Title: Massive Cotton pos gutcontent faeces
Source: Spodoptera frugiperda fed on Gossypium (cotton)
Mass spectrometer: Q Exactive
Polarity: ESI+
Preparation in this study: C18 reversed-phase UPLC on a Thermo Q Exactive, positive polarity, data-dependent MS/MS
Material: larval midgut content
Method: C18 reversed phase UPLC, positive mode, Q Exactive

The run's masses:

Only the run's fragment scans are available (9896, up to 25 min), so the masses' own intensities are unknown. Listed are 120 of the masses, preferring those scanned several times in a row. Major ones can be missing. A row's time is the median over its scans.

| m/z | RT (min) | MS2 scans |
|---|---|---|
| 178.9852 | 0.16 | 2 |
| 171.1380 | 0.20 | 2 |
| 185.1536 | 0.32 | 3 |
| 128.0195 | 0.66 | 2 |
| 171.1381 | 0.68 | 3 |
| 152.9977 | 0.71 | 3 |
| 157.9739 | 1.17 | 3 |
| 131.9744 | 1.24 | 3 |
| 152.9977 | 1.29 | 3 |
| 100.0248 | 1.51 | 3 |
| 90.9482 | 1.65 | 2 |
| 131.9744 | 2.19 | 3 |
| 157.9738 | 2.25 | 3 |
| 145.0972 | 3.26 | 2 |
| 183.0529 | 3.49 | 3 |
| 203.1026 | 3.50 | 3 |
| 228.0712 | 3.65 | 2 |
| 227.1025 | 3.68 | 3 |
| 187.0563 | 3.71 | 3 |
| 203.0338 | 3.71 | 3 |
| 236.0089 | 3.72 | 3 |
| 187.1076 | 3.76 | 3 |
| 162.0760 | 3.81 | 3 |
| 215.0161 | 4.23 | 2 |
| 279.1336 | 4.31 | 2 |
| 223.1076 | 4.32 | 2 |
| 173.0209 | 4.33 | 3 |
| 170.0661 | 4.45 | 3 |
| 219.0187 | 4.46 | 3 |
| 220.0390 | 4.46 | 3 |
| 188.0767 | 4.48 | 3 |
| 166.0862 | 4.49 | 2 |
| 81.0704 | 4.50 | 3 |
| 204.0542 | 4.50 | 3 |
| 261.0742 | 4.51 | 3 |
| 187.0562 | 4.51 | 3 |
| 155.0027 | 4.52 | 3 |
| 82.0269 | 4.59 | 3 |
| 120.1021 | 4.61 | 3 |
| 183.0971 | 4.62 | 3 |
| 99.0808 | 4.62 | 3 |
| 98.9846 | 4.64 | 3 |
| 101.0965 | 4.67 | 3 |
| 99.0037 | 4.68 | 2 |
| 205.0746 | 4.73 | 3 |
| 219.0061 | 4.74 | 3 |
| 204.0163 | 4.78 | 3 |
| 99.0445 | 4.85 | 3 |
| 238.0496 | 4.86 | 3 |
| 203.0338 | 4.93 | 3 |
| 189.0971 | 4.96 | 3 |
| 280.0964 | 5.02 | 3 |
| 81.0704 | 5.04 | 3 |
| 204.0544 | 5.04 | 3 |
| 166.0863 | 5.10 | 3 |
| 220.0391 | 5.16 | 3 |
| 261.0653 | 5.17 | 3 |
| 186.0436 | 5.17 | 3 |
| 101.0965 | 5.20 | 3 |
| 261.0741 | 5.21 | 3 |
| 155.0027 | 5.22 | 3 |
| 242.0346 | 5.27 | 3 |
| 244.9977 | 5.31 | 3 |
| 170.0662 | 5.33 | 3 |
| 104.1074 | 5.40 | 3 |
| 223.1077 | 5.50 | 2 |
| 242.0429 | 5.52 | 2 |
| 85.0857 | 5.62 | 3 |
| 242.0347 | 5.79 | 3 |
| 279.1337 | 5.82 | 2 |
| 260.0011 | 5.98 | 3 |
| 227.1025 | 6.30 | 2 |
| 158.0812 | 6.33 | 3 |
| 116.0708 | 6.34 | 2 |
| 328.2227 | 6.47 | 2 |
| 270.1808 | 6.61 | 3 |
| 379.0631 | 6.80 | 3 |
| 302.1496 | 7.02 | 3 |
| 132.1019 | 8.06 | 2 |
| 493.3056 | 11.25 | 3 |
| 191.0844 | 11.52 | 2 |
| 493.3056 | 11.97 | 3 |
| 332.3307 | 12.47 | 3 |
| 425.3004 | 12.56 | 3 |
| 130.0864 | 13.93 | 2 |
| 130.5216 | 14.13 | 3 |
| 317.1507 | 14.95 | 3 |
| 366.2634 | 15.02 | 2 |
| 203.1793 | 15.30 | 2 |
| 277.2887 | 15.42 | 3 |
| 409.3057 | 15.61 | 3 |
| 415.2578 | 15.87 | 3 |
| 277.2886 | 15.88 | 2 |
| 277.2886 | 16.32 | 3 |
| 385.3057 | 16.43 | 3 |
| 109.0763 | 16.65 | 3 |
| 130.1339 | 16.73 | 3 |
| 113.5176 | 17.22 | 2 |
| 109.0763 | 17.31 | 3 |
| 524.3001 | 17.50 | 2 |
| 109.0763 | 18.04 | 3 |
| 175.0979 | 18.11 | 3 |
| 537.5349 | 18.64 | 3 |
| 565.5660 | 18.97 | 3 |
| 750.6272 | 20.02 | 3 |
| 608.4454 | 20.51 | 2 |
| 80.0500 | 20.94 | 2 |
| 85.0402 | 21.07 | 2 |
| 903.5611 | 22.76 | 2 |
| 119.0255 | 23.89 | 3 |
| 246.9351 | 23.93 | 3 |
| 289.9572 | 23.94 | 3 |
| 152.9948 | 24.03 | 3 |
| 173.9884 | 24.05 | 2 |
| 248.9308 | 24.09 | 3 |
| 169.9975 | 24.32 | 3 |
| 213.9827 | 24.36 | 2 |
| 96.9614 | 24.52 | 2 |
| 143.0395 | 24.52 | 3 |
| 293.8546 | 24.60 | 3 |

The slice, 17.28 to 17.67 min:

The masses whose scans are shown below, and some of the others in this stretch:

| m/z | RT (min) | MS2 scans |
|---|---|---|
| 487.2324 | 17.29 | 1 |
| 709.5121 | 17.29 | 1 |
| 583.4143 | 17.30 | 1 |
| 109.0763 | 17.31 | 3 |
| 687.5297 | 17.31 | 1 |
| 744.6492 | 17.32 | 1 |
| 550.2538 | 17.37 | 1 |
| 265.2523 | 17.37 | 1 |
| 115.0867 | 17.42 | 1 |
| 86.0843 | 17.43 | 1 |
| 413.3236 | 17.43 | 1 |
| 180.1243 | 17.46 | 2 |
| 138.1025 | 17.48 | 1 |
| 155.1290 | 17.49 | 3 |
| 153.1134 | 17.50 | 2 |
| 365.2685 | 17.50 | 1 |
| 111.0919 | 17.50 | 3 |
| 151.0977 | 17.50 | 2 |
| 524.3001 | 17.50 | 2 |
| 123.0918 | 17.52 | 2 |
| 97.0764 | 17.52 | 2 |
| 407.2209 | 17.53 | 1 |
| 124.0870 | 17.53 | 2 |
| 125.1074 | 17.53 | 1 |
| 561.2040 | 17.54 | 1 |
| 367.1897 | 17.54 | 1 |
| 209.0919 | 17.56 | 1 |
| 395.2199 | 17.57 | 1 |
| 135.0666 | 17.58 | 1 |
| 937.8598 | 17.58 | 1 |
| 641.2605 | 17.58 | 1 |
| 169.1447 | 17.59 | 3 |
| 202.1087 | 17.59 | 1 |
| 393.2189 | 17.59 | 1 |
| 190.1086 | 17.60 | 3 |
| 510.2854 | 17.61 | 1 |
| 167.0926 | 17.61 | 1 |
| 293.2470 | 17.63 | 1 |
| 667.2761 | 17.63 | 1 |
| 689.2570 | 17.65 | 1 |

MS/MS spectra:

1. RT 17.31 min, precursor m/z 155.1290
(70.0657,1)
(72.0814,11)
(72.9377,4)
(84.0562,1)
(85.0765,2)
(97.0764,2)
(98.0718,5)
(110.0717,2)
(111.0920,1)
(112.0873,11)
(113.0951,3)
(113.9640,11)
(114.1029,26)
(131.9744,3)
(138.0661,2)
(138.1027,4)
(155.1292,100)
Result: Ion formula C7H15N4+; adduct and structure open. Confidence 1.00.
Assigned peaks:
- m/z 155.1292 precursor
- m/z 138.1027 C7H12N3+ (loss of NH3)
- m/z 114.1029 C5H12N3+ (loss of C2H3N)
- m/z 112.0873 C5H10N3+ (loss of C2H5N)
- m/z 111.0920 C6H11N2+ (loss of CH4N2)
- m/z 110.0717 C5H8N3+ (loss of C2H7N)
- m/z 98.0718 C4H8N3+ (loss of C3H7N)
- m/z 97.0764 C5H9N2+ (loss of C2H6N2)
- m/z 85.0765 C4H9N2+ (loss of C3H6N2)
- m/z 84.0562 C3H6N3+ (loss of C4H9N)
- m/z 72.0814 C4H10N+ (loss of C3H5N3)
- m/z 70.0657 C4H8N+ (loss of C3H7N3)

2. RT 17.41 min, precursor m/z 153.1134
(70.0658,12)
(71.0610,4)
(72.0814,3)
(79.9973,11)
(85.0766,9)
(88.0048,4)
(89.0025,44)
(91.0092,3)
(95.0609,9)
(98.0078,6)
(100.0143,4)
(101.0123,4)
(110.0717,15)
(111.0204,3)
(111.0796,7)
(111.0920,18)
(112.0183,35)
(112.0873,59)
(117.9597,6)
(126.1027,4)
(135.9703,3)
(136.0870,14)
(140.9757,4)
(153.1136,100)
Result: Ion formula C7H13N4+; adduct and structure open. Confidence 0.97.
Assigned peaks:
- m/z 153.1136 precursor
- m/z 136.0870 C7H10N3+ (loss of NH3)
- m/z 126.1027 C6H12N3+ (loss of HCN)
- m/z 112.0873 C5H10N3+ (loss of C2H3N)
- m/z 111.0920 C6H11N2+ (loss of CH2N2)
- m/z 110.0717 C5H8N3+ (loss of C2H5N)
- m/z 95.0609 C5H7N2+ (loss of C2H6N2)
- m/z 85.0766 C4H9N2+ (loss of C3H4N2)
- m/z 72.0814 C4H10N+ (loss of C3H3N3)
- m/z 71.0610 C3H7N2+ (loss of C4H6N2)
- m/z 70.0658 C4H8N+ (loss of C3H5N3)

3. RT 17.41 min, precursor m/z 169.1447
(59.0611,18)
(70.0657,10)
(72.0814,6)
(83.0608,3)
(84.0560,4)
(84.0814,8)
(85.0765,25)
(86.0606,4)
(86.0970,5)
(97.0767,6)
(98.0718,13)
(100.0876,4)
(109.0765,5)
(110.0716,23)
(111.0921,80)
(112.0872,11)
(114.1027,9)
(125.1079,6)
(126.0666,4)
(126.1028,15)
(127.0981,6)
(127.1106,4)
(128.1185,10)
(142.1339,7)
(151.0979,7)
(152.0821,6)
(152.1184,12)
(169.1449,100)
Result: Ion formula C8H17N4+; adduct and structure open. Confidence 0.99.
Assigned peaks:
- m/z 169.1449 precursor
- m/z 152.1184 C8H14N3+ (loss of NH3)
- m/z 142.1339 C7H16N3+ (loss of HCN)
- m/z 128.1185 C6H14N3+ (loss of C2H3N)
- m/z 127.0981 C5H11N4+ (loss of C3H6)
- m/z 126.1028 C6H12N3+ (loss of C2H5N)
- m/z 125.1079 C7H13N2+ (loss of CH4N2)
- m/z 114.1027 C5H12N3+ (loss of C3H5N)
- m/z 112.0872 C5H10N3+ (loss of C3H7N)
- m/z 111.0921 C6H11N2+ (loss of C2H6N2)
- m/z 110.0716 C5H8N3+ (loss of C3H9N)
- m/z 109.0765 C6H9N2+ (loss of C2H8N2)
- m/z 100.0876 C4H10N3+ (loss of C4H7N)
- m/z 98.0718 C4H8N3+ (loss of C4H9N)
- m/z 97.0767 C5H9N2+ (loss of C3H8N2)
- m/z 86.0970 C5H12N+ (loss of C3H5N3)
- m/z 85.0765 C4H9N2+ (loss of C4H8N2)
- m/z 84.0814 C5H10N+ (loss of C3H7N3)
- m/z 84.0560 C3H6N3+ (loss of C5H11N)
- m/z 83.0608 C4H7N2+ (loss of C4H10N2)
- m/z 72.0814 C4H10N+ (loss of C4H7N3)
- m/z 70.0657 C4H8N+ (loss of C4H9N3)
- m/z 59.0611 C2H7N2+ (loss of C6H10N2)

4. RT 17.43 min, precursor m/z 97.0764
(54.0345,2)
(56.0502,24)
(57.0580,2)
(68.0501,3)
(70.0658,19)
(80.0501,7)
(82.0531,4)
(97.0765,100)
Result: Ion formula C5H9N2+; adduct and structure open. Confidence 1.00.
Assigned peaks:
- m/z 97.0765 precursor
- m/z 80.0501 C5H6N+ (loss of NH3)
- m/z 70.0658 C4H8N+ (loss of HCN)
- m/z 68.0501 C4H6N+ (loss of CH3N)
- m/z 56.0502 C3H6N+ (loss of C2H3N)
- m/z 54.0345 C3H4N+ (loss of C2H5N)

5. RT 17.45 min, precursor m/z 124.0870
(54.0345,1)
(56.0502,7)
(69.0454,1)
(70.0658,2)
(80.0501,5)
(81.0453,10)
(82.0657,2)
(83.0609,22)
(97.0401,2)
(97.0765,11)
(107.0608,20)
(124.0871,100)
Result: Ion formula C6H10N3+; adduct and structure open. Confidence 1.00.
Assigned peaks:
- m/z 124.0871 precursor
- m/z 107.0608 C6H7N2+ (loss of NH3)
- m/z 97.0765 C5H9N2+ (loss of HCN)
- m/z 83.0609 C4H7N2+ (loss of C2H3N)
- m/z 82.0657 C5H8N+ (loss of CH2N2)
- m/z 81.0453 C4H5N2+ (loss of C2H5N)
- m/z 80.0501 C5H6N+ (loss of CH4N2)
- m/z 70.0658 C4H8N+ (loss of C2H2N2)
- m/z 69.0454 C3H5N2+ (loss of C3H5N)
- m/z 56.0502 C3H6N+ (loss of C3H4N2)
- m/z 54.0345 C3H4N+ (loss of C3H6N2)

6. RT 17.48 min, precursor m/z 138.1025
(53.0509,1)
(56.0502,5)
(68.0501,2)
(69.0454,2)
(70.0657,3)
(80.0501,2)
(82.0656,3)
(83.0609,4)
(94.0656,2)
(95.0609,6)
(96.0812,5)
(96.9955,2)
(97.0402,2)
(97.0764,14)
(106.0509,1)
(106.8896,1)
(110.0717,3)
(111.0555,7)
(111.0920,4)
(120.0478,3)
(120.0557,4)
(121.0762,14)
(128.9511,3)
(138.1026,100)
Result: Ion formula C7H12N3+; adduct and structure open. Confidence 1.00.
Assigned peaks:
- m/z 138.1026 precursor
- m/z 121.0762 C7H9N2+ (loss of NH3)
- m/z 111.0920 C6H11N2+ (loss of HCN)
- m/z 110.0717 C5H8N3+ (loss of C2H4)
- m/z 97.0764 C5H9N2+ (loss of C2H3N)
- m/z 96.0812 C6H10N+ (loss of CH2N2)
- m/z 95.0609 C5H7N2+ (loss of C2H5N)
- m/z 94.0656 C6H8N+ (loss of CH4N2)
- m/z 83.0609 C4H7N2+ (loss of C3H5N)
- m/z 82.0656 C5H8N+ (loss of C2H4N2)
- m/z 80.0501 C5H6N+ (loss of C2H6N2)
- m/z 70.0657 C4H8N+ (loss of C3H4N2)
- m/z 69.0454 C3H5N2+ (loss of C4H7N)
- m/z 68.0501 C4H6N+ (loss of C3H6N2)
- m/z 56.0502 C3H6N+ (loss of C4H6N2)

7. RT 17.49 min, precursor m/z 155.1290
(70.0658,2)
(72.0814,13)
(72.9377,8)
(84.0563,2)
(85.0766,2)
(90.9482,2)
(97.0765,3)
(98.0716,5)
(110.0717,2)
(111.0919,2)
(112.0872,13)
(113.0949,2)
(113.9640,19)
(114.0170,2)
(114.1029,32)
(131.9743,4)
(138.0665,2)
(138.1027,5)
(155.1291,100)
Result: Ion formula C7H15N4+; adduct and structure open. Confidence 0.99.
Assigned peaks:
- m/z 155.1291 precursor
- m/z 138.1027 C7H12N3+ (loss of NH3)
- m/z 114.1029 C5H12N3+ (loss of C2H3N)
- m/z 112.0872 C5H10N3+ (loss of C2H5N)
- m/z 111.0919 C6H11N2+ (loss of CH4N2)
- m/z 110.0717 C5H8N3+ (loss of C2H7N)
- m/z 98.0716 C4H8N3+ (loss of C3H7N)
- m/z 97.0765 C5H9N2+ (loss of C2H6N2)
- m/z 85.0766 C4H9N2+ (loss of C3H6N2)
- m/z 84.0563 C3H6N3+ (loss of C4H9N)
- m/z 72.0814 C4H10N+ (loss of C3H5N3)
- m/z 70.0658 C4H8N+ (loss of C3H7N3)

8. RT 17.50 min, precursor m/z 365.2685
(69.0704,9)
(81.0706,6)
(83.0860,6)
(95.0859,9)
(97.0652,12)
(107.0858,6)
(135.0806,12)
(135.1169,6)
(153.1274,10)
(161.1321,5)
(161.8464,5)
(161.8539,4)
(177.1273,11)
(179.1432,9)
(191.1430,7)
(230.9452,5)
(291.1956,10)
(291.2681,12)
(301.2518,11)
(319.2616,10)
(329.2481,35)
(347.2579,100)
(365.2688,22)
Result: Ion formula C22H37O4+; adduct and structure open. Confidence 0.99.
Assigned peaks:
- m/z 365.2688 precursor
- m/z 347.2579 C22H35O3+ (loss of H2O)
- m/z 329.2481 C22H33O2+ (loss of 2 H2O)
- m/z 291.2681 C20H35O+ (loss of C2H2O3)
- m/z 291.1956 C18H27O3+ (loss of C4H10O)
- m/z 191.1430 C13H19O+ (loss of C9H18O3)
- m/z 179.1432 C12H19O+ (loss of C10H18O3)
- m/z 177.1273 C12H17O+ (loss of C10H20O3)
- m/z 161.1321 C12H17+
- m/z 153.1274 C10H17O+
- m/z 135.1169 C10H15+
- m/z 135.0806 C9H11O+
- m/z 107.0858 C8H11+
- m/z 97.0652 C6H9O+
- m/z 95.0859 C7H11+
- m/z 83.0860 C6H11+
- m/z 81.0706 C6H9+
- m/z 69.0704 C5H9+

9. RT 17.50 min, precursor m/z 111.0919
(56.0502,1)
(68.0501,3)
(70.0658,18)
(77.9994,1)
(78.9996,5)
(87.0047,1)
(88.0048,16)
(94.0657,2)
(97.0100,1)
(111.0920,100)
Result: Ion formula C6H11N2+; adduct and structure open. Confidence 1.00.
Assigned peaks:
- m/z 111.0920 precursor
- m/z 94.0657 C6H8N+ (loss of NH3)
- m/z 70.0658 C4H8N+ (loss of C2H3N)
- m/z 68.0501 C4H6N+ (loss of C2H5N)
- m/z 56.0502 C3H6N+ (loss of C3H5N)

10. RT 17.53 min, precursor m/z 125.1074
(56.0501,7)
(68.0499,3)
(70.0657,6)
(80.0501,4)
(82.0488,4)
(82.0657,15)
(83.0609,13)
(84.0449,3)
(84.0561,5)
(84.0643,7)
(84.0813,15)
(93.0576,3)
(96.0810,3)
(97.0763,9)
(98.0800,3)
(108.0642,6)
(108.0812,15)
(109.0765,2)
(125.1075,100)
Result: Ion formula C7H13N2+; adduct and structure open. Confidence 0.99.
Assigned peaks:
- m/z 125.1075 precursor
- m/z 109.0765 C6H9N2+ (loss of CH4)
- m/z 108.0812 C7H10N+ (loss of NH3)
- m/z 97.0763 C5H9N2+ (loss of C2H4)
- m/z 96.0810 C6H10N+ (loss of CH3N)
- m/z 93.0576 C6H7N+•
- m/z 84.0813 C5H10N+ (loss of C2H3N)
- m/z 83.0609 C4H7N2+ (loss of C3H6)
- m/z 82.0657 C5H8N+ (loss of C2H5N)
- m/z 80.0501 C5H6N+ (loss of C2H7N)
- m/z 70.0657 C4H8N+ (loss of C3H5N)
- m/z 68.0499 C4H6N+ (loss of C3H7N)
- m/z 56.0501 C3H6N+ (loss of C4H7N)

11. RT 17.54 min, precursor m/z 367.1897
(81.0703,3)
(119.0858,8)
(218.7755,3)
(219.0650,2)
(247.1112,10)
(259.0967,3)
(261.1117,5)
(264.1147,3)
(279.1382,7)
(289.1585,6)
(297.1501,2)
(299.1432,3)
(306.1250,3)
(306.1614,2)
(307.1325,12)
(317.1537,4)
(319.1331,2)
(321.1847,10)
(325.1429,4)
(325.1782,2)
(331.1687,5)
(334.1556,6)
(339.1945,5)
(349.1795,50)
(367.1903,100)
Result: Ion formula C23H27O4+; adduct and structure open. Confidence 0.96.
Assigned peaks:
- m/z 367.1903 precursor
- m/z 349.1795 C23H25O3+ (loss of H2O)
- m/z 321.1847 C22H25O2+ (loss of CH2O2)
- m/z 319.1331 C21H19O3+
- m/z 317.1537 C22H21O2+
- m/z 307.1325 C20H19O3+ (loss of C3H8O)
- m/z 299.1432 C22H19O+
- m/z 297.1501 C19H21O3+ (loss of C4H6O)
- m/z 289.1585 C21H21O+ (loss of C2H6O3)
- m/z 279.1382 C19H19O2+ (loss of C4H8O2)
- m/z 259.0967 C15H15O4+ (loss of C8H12)
- m/z 219.0650 C12H11O4+ (loss of C11H16)
- m/z 119.0858 C9H11+
- m/z 81.0703 C6H9+

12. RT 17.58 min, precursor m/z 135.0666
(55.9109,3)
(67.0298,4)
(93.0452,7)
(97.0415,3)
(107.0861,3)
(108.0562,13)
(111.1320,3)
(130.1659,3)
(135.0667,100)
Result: Ion C6H7N4+, likely [M+H]+ of C6H6N4; structure open. Confidence 0.90.
Assigned peaks:
- m/z 135.0667 precursor
- m/z 108.0562 C5H6N3+ (loss of HCN)
- m/z 93.0452 C5H5N2+ (loss of CH2N2)
- m/z 67.0298 C3H3N2+ (loss of C3H4N2)
Possible structures for C6H6N4 [M+H]+ (probability):
- 4-amino-2-methylpyrimidine-5-carbonitrile, Cc1ncc(C#N)c(N)n1 (17%)
- 6,7-dihydropteridine, c1ncc2c(n1)=NCCN=2 (14%)
- 7H-pyrrolo[3,2-d]pyrimidin-2-amine, Nc1ncc2c(n1)CC=N2 (10%)
- 1H-imidazo[4,5-b]pyridin-6-amine, Nc1cnc2nc[nH]c2c1 (4%)
- none of these (55%)

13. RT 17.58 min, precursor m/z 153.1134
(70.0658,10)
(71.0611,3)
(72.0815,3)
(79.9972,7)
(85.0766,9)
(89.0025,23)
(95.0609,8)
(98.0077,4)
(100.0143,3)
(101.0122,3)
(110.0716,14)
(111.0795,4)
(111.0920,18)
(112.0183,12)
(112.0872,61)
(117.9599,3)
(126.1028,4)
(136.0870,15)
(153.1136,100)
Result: Ion formula C7H13N4+; adduct and structure open. Confidence 1.00.
Assigned peaks:
- m/z 153.1136 precursor
- m/z 136.0870 C7H10N3+ (loss of NH3)
- m/z 126.1028 C6H12N3+ (loss of HCN)
- m/z 112.0872 C5H10N3+ (loss of C2H3N)
- m/z 111.0920 C6H11N2+ (loss of CH2N2)
- m/z 110.0716 C5H8N3+ (loss of C2H5N)
- m/z 95.0609 C5H7N2+ (loss of C2H6N2)
- m/z 85.0766 C4H9N2+ (loss of C3H4N2)
- m/z 72.0815 C4H10N+ (loss of C3H3N3)
- m/z 71.0611 C3H7N2+ (loss of C4H6N2)
- m/z 70.0658 C4H8N+ (loss of C3H5N3)

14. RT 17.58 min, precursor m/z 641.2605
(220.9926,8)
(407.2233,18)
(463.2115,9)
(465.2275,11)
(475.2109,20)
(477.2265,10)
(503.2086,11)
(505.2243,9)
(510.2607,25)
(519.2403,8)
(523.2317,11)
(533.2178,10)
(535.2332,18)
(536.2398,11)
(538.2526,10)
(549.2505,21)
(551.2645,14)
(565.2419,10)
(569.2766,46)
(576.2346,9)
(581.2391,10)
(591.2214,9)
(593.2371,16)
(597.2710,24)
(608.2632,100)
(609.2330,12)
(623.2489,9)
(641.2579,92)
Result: Neutral losses: CO2 to 597.2710. No confident formula. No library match.

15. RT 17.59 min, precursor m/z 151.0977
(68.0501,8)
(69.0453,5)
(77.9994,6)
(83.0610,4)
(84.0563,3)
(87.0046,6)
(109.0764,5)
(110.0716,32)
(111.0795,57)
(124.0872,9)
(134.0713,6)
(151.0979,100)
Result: Ion formula C7H11N4+; adduct and structure open. Confidence 0.99.
Assigned peaks:
- m/z 151.0979 precursor
- m/z 134.0713 C7H8N3+ (loss of NH3)
- m/z 124.0872 C6H10N3+ (loss of HCN)
- m/z 110.0716 C5H8N3+ (loss of C2H3N)
- m/z 109.0764 C6H9N2+ (loss of CH2N2)
- m/z 84.0563 C3H6N3+ (loss of C4H5N)
- m/z 83.0610 C4H7N2+ (loss of C3H4N2)
- m/z 69.0453 C3H5N2+ (loss of C4H6N2)
- m/z 68.0501 C4H6N+ (loss of C3H5N3)

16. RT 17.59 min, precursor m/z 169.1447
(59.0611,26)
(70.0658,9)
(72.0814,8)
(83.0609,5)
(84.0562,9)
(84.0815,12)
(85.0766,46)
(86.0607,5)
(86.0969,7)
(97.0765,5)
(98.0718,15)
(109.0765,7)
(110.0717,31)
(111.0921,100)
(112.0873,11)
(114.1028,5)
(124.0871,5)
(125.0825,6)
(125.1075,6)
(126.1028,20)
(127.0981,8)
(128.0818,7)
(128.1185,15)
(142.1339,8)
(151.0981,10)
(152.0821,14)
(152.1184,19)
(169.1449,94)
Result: Ion formula C8H17N4+; adduct and structure open. Confidence 0.99.
Assigned peaks:
- m/z 169.1449 precursor
- m/z 152.1184 C8H14N3+ (loss of NH3)
- m/z 142.1339 C7H16N3+ (loss of HCN)
- m/z 128.1185 C6H14N3+ (loss of C2H3N)
- m/z 127.0981 C5H11N4+ (loss of C3H6)
- m/z 126.1028 C6H12N3+ (loss of C2H5N)
- m/z 125.1075 C7H13N2+ (loss of CH4N2)
- m/z 125.0825 C5H9N4+ (loss of C3H8)
- m/z 124.0871 C6H10N3+ (loss of C2H7N)
- m/z 114.1028 C5H12N3+ (loss of C3H5N)
- m/z 112.0873 C5H10N3+ (loss of C3H7N)
- m/z 111.0921 C6H11N2+ (loss of C2H6N2)
- m/z 110.0717 C5H8N3+ (loss of C3H9N)
- m/z 109.0765 C6H9N2+ (loss of C2H8N2)
- m/z 98.0718 C4H8N3+ (loss of C4H9N)
- m/z 97.0765 C5H9N2+ (loss of C3H8N2)
- m/z 86.0969 C5H12N+ (loss of C3H5N3)
- m/z 85.0766 C4H9N2+ (loss of C4H8N2)
- m/z 84.0815 C5H10N+ (loss of C3H7N3)
- m/z 84.0562 C3H6N3+ (loss of C5H11N)
- m/z 83.0609 C4H7N2+ (loss of C4H10N2)
- m/z 72.0814 C4H10N+ (loss of C4H7N3)
- m/z 70.0658 C4H8N+ (loss of C4H9N3)
- m/z 59.0611 C2H7N2+ (loss of C6H10N2)

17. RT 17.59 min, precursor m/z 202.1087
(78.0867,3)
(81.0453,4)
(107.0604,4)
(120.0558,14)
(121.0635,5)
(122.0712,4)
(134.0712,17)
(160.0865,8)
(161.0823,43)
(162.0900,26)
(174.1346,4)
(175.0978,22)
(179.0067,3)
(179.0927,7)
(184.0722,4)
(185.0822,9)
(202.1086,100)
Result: Ion formula C10H12N5+; adduct and structure open. Confidence 0.99.
Assigned peaks:
- m/z 202.1086 precursor
- m/z 185.0822 C10H9N4+ (loss of NH3)
- m/z 175.0978 C9H11N4+ (loss of HCN)
- m/z 162.0900 C8H10N4+•
- m/z 161.0823 C8H9N4+ (loss of C2H3N)
- m/z 160.0865 C9H10N3+ (loss of CH2N2)
- m/z 134.0712 C7H8N3+ (loss of C3H4N2)
- m/z 122.0712 C6H8N3+ (loss of C4H4N2)
- m/z 121.0635 C6H7N3+•
- m/z 120.0558 C6H6N3+ (loss of C4H6N2)
- m/z 107.0604 C6H7N2+ (loss of C4H5N3)
- m/z 81.0453 C4H5N2+ (loss of C6H7N3)

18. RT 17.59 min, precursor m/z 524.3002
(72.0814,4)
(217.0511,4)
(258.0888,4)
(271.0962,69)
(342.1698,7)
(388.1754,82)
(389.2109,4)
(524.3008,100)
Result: Tentative formulas, best first: C31H42NO6+, score 0.75. Assuming C31H42NO6+: assigned product ions: 389.2109 C26H29O3+, 388.1754 C21H26NO6+, 342.1698 C20H24NO4+, 271.0962 C16H15O4+, 217.0511 C12H9O4+, 72.0814 C4H10N+. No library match.

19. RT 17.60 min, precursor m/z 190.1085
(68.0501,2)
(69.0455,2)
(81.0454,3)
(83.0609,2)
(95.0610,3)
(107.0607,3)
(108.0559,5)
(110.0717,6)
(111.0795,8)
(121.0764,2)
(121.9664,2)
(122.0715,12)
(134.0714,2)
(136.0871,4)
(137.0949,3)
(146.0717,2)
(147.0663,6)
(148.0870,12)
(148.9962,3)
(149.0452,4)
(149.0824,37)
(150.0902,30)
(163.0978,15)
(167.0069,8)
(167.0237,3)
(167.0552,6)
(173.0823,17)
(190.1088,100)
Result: Best ion formula, uncertain: C9H12N5+. Confidence 0.76.
Assigned peaks:
- m/z 190.1088 precursor
- m/z 173.0823 C9H9N4+ (loss of NH3)
- m/z 163.0978 C8H11N4+ (loss of HCN)
- m/z 150.0902 C7H10N4+•
- m/z 149.0824 C7H9N4+ (loss of C2H3N)
- m/z 148.0870 C8H10N3+ (loss of CH2N2)
- m/z 147.0663 C7H7N4+ (loss of C2H5N)
- m/z 146.0717 C8H8N3+ (loss of CH4N2)
- m/z 136.0871 C7H10N3+ (loss of C2H2N2)
- m/z 134.0714 C7H8N3+ (loss of C2H4N2)
- m/z 122.0715 C6H8N3+ (loss of C3H4N2)
- m/z 121.0764 C7H9N2+ (loss of C2H3N3)
- m/z 110.0717 C5H8N3+ (loss of C4H4N2)
- m/z 108.0559 C5H6N3+ (loss of C4H6N2)
- m/z 107.0607 C6H7N2+ (loss of C3H5N3)
- m/z 95.0610 C5H7N2+ (loss of C4H5N3)
- m/z 83.0609 C4H7N2+ (loss of C5H5N3)
- m/z 81.0454 C4H5N2+ (loss of C5H7N3)
- m/z 69.0455 C3H5N2+ (loss of C6H7N3)
- m/z 68.0501 C4H6N+ (loss of C5H6N4)

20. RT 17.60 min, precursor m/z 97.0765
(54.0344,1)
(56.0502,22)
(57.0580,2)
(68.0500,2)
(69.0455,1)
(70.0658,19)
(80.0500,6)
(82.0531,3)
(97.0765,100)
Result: Ion formula C5H9N2+; adduct and structure open. Confidence 1.00.
Assigned peaks:
- m/z 97.0765 precursor
- m/z 80.0500 C5H6N+ (loss of NH3)
- m/z 70.0658 C4H8N+ (loss of HCN)
- m/z 69.0455 C3H5N2+ (loss of C2H4)
- m/z 68.0500 C4H6N+ (loss of CH3N)
- m/z 56.0502 C3H6N+ (loss of C2H3N)
- m/z 54.0344 C3H4N+ (loss of C2H5N)

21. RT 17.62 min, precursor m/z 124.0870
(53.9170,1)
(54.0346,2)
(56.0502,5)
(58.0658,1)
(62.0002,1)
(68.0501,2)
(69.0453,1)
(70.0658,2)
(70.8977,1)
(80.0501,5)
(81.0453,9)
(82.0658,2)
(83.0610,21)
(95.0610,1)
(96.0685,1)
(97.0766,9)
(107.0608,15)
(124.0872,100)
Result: Ion formula C6H10N3+; adduct and structure open. Confidence 1.00.
Assigned peaks:
- m/z 124.0872 precursor
- m/z 107.0608 C6H7N2+ (loss of NH3)
- m/z 97.0766 C5H9N2+ (loss of HCN)
- m/z 95.0610 C5H7N2+ (loss of CH3N)
- m/z 83.0610 C4H7N2+ (loss of C2H3N)
- m/z 82.0658 C5H8N+ (loss of CH2N2)
- m/z 81.0453 C4H5N2+ (loss of C2H5N)
- m/z 80.0501 C5H6N+ (loss of CH4N2)
- m/z 70.0658 C4H8N+ (loss of C2H2N2)
- m/z 69.0453 C3H5N2+ (loss of C3H5N)
- m/z 68.0501 C4H6N+ (loss of C2H4N2)
- m/z 58.0658 C3H8N+ (loss of C3H2N2)
- m/z 56.0502 C3H6N+ (loss of C3H4N2)
- m/z 54.0346 C3H4N+ (loss of C3H6N2)

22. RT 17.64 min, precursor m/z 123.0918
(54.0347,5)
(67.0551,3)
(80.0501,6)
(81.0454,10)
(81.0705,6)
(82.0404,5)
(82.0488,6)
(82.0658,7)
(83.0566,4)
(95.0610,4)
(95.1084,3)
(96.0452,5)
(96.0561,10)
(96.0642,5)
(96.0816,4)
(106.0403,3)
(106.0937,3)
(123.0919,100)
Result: Ion formula C7H11N2+; adduct and structure open. Confidence 1.00.
Assigned peaks:
- m/z 123.0919 precursor
- m/z 96.0816 C6H10N+ (loss of HCN)
- m/z 95.0610 C5H7N2+ (loss of C2H4)
- m/z 82.0658 C5H8N+ (loss of C2H3N)
- m/z 81.0705 C6H9+ (loss of CH2N2)
- m/z 81.0454 C4H5N2+ (loss of C3H6)
- m/z 80.0501 C5H6N+ (loss of C2H5N)
- m/z 67.0551 C5H7+ (loss of C2H4N2)
- m/z 54.0347 C3H4N+ (loss of C4H7N)

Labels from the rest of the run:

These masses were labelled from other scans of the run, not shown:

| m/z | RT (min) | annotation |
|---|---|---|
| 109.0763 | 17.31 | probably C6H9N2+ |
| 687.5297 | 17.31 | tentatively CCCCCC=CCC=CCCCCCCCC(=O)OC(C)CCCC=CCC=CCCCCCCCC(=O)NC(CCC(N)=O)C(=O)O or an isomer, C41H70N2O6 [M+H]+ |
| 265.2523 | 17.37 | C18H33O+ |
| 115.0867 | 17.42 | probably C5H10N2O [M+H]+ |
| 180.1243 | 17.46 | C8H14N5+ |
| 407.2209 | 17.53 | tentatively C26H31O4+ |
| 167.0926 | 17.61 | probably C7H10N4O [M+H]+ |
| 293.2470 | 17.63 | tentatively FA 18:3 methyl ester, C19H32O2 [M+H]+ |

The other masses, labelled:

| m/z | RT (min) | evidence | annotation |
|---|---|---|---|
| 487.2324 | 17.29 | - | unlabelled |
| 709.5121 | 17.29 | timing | probably [M+Na]+ of the molecule that gives 687.5297 (C41H70N2O6) |
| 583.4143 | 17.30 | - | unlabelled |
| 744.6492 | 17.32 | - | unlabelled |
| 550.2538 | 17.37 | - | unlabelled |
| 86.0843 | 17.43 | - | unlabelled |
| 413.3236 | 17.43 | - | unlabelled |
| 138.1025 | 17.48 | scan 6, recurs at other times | C7H12N3+ (perhaps background, or a peak's tail) |
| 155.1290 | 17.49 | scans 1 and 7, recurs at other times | C7H15N4+ (perhaps background, or a peak's tail) |
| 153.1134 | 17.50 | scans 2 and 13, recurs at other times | C7H13N4+ (perhaps background, or a peak's tail) |
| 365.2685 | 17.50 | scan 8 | C22H37O4+ |
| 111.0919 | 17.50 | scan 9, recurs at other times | C6H11N2+ (perhaps background, or a peak's tail) |
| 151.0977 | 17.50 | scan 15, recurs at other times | C7H11N4+ (perhaps background, or a peak's tail) |
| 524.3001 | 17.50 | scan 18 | unlabelled |
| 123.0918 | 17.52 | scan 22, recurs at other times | C7H11N2+ (perhaps background, or a peak's tail) |
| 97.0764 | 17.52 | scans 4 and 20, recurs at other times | C5H9N2+ (perhaps background, or a peak's tail) |
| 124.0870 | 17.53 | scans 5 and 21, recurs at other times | C6H10N3+ (perhaps background, or a peak's tail) |
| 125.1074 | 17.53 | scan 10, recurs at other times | C7H13N2+ (perhaps background, or a peak's tail) |
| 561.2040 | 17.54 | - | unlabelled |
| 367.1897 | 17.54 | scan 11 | C23H27O4+ |
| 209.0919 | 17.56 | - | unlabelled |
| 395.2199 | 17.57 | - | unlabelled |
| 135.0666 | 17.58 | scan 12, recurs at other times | probably C6H6N4 [M+H]+ (perhaps background, or a peak's tail) |
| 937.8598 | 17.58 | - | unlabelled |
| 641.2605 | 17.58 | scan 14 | unlabelled |
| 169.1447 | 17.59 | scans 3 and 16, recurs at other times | C8H17N4+ (perhaps background, or a peak's tail) |
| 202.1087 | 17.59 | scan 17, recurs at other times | C10H12N5+ (perhaps background, or a peak's tail) |
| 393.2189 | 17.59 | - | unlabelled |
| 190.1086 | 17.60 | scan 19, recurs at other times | tentatively C9H12N5+ (perhaps background, or a peak's tail) |
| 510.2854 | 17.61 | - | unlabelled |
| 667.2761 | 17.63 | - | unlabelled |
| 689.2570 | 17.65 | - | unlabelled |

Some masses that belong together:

- At 17.31 min, 2 masses probably come from one molecule, tentatively CCCCCC=CCC=CCCCCCCCC(=O)OC(C)CCCC=CCC=CCCCCCCCC(=O)NC(CCC(N)=O)C(=O)O or an isomer (C41H70N2O6): 687.5297 [M+H]+ and 709.5121 [M+Na]+.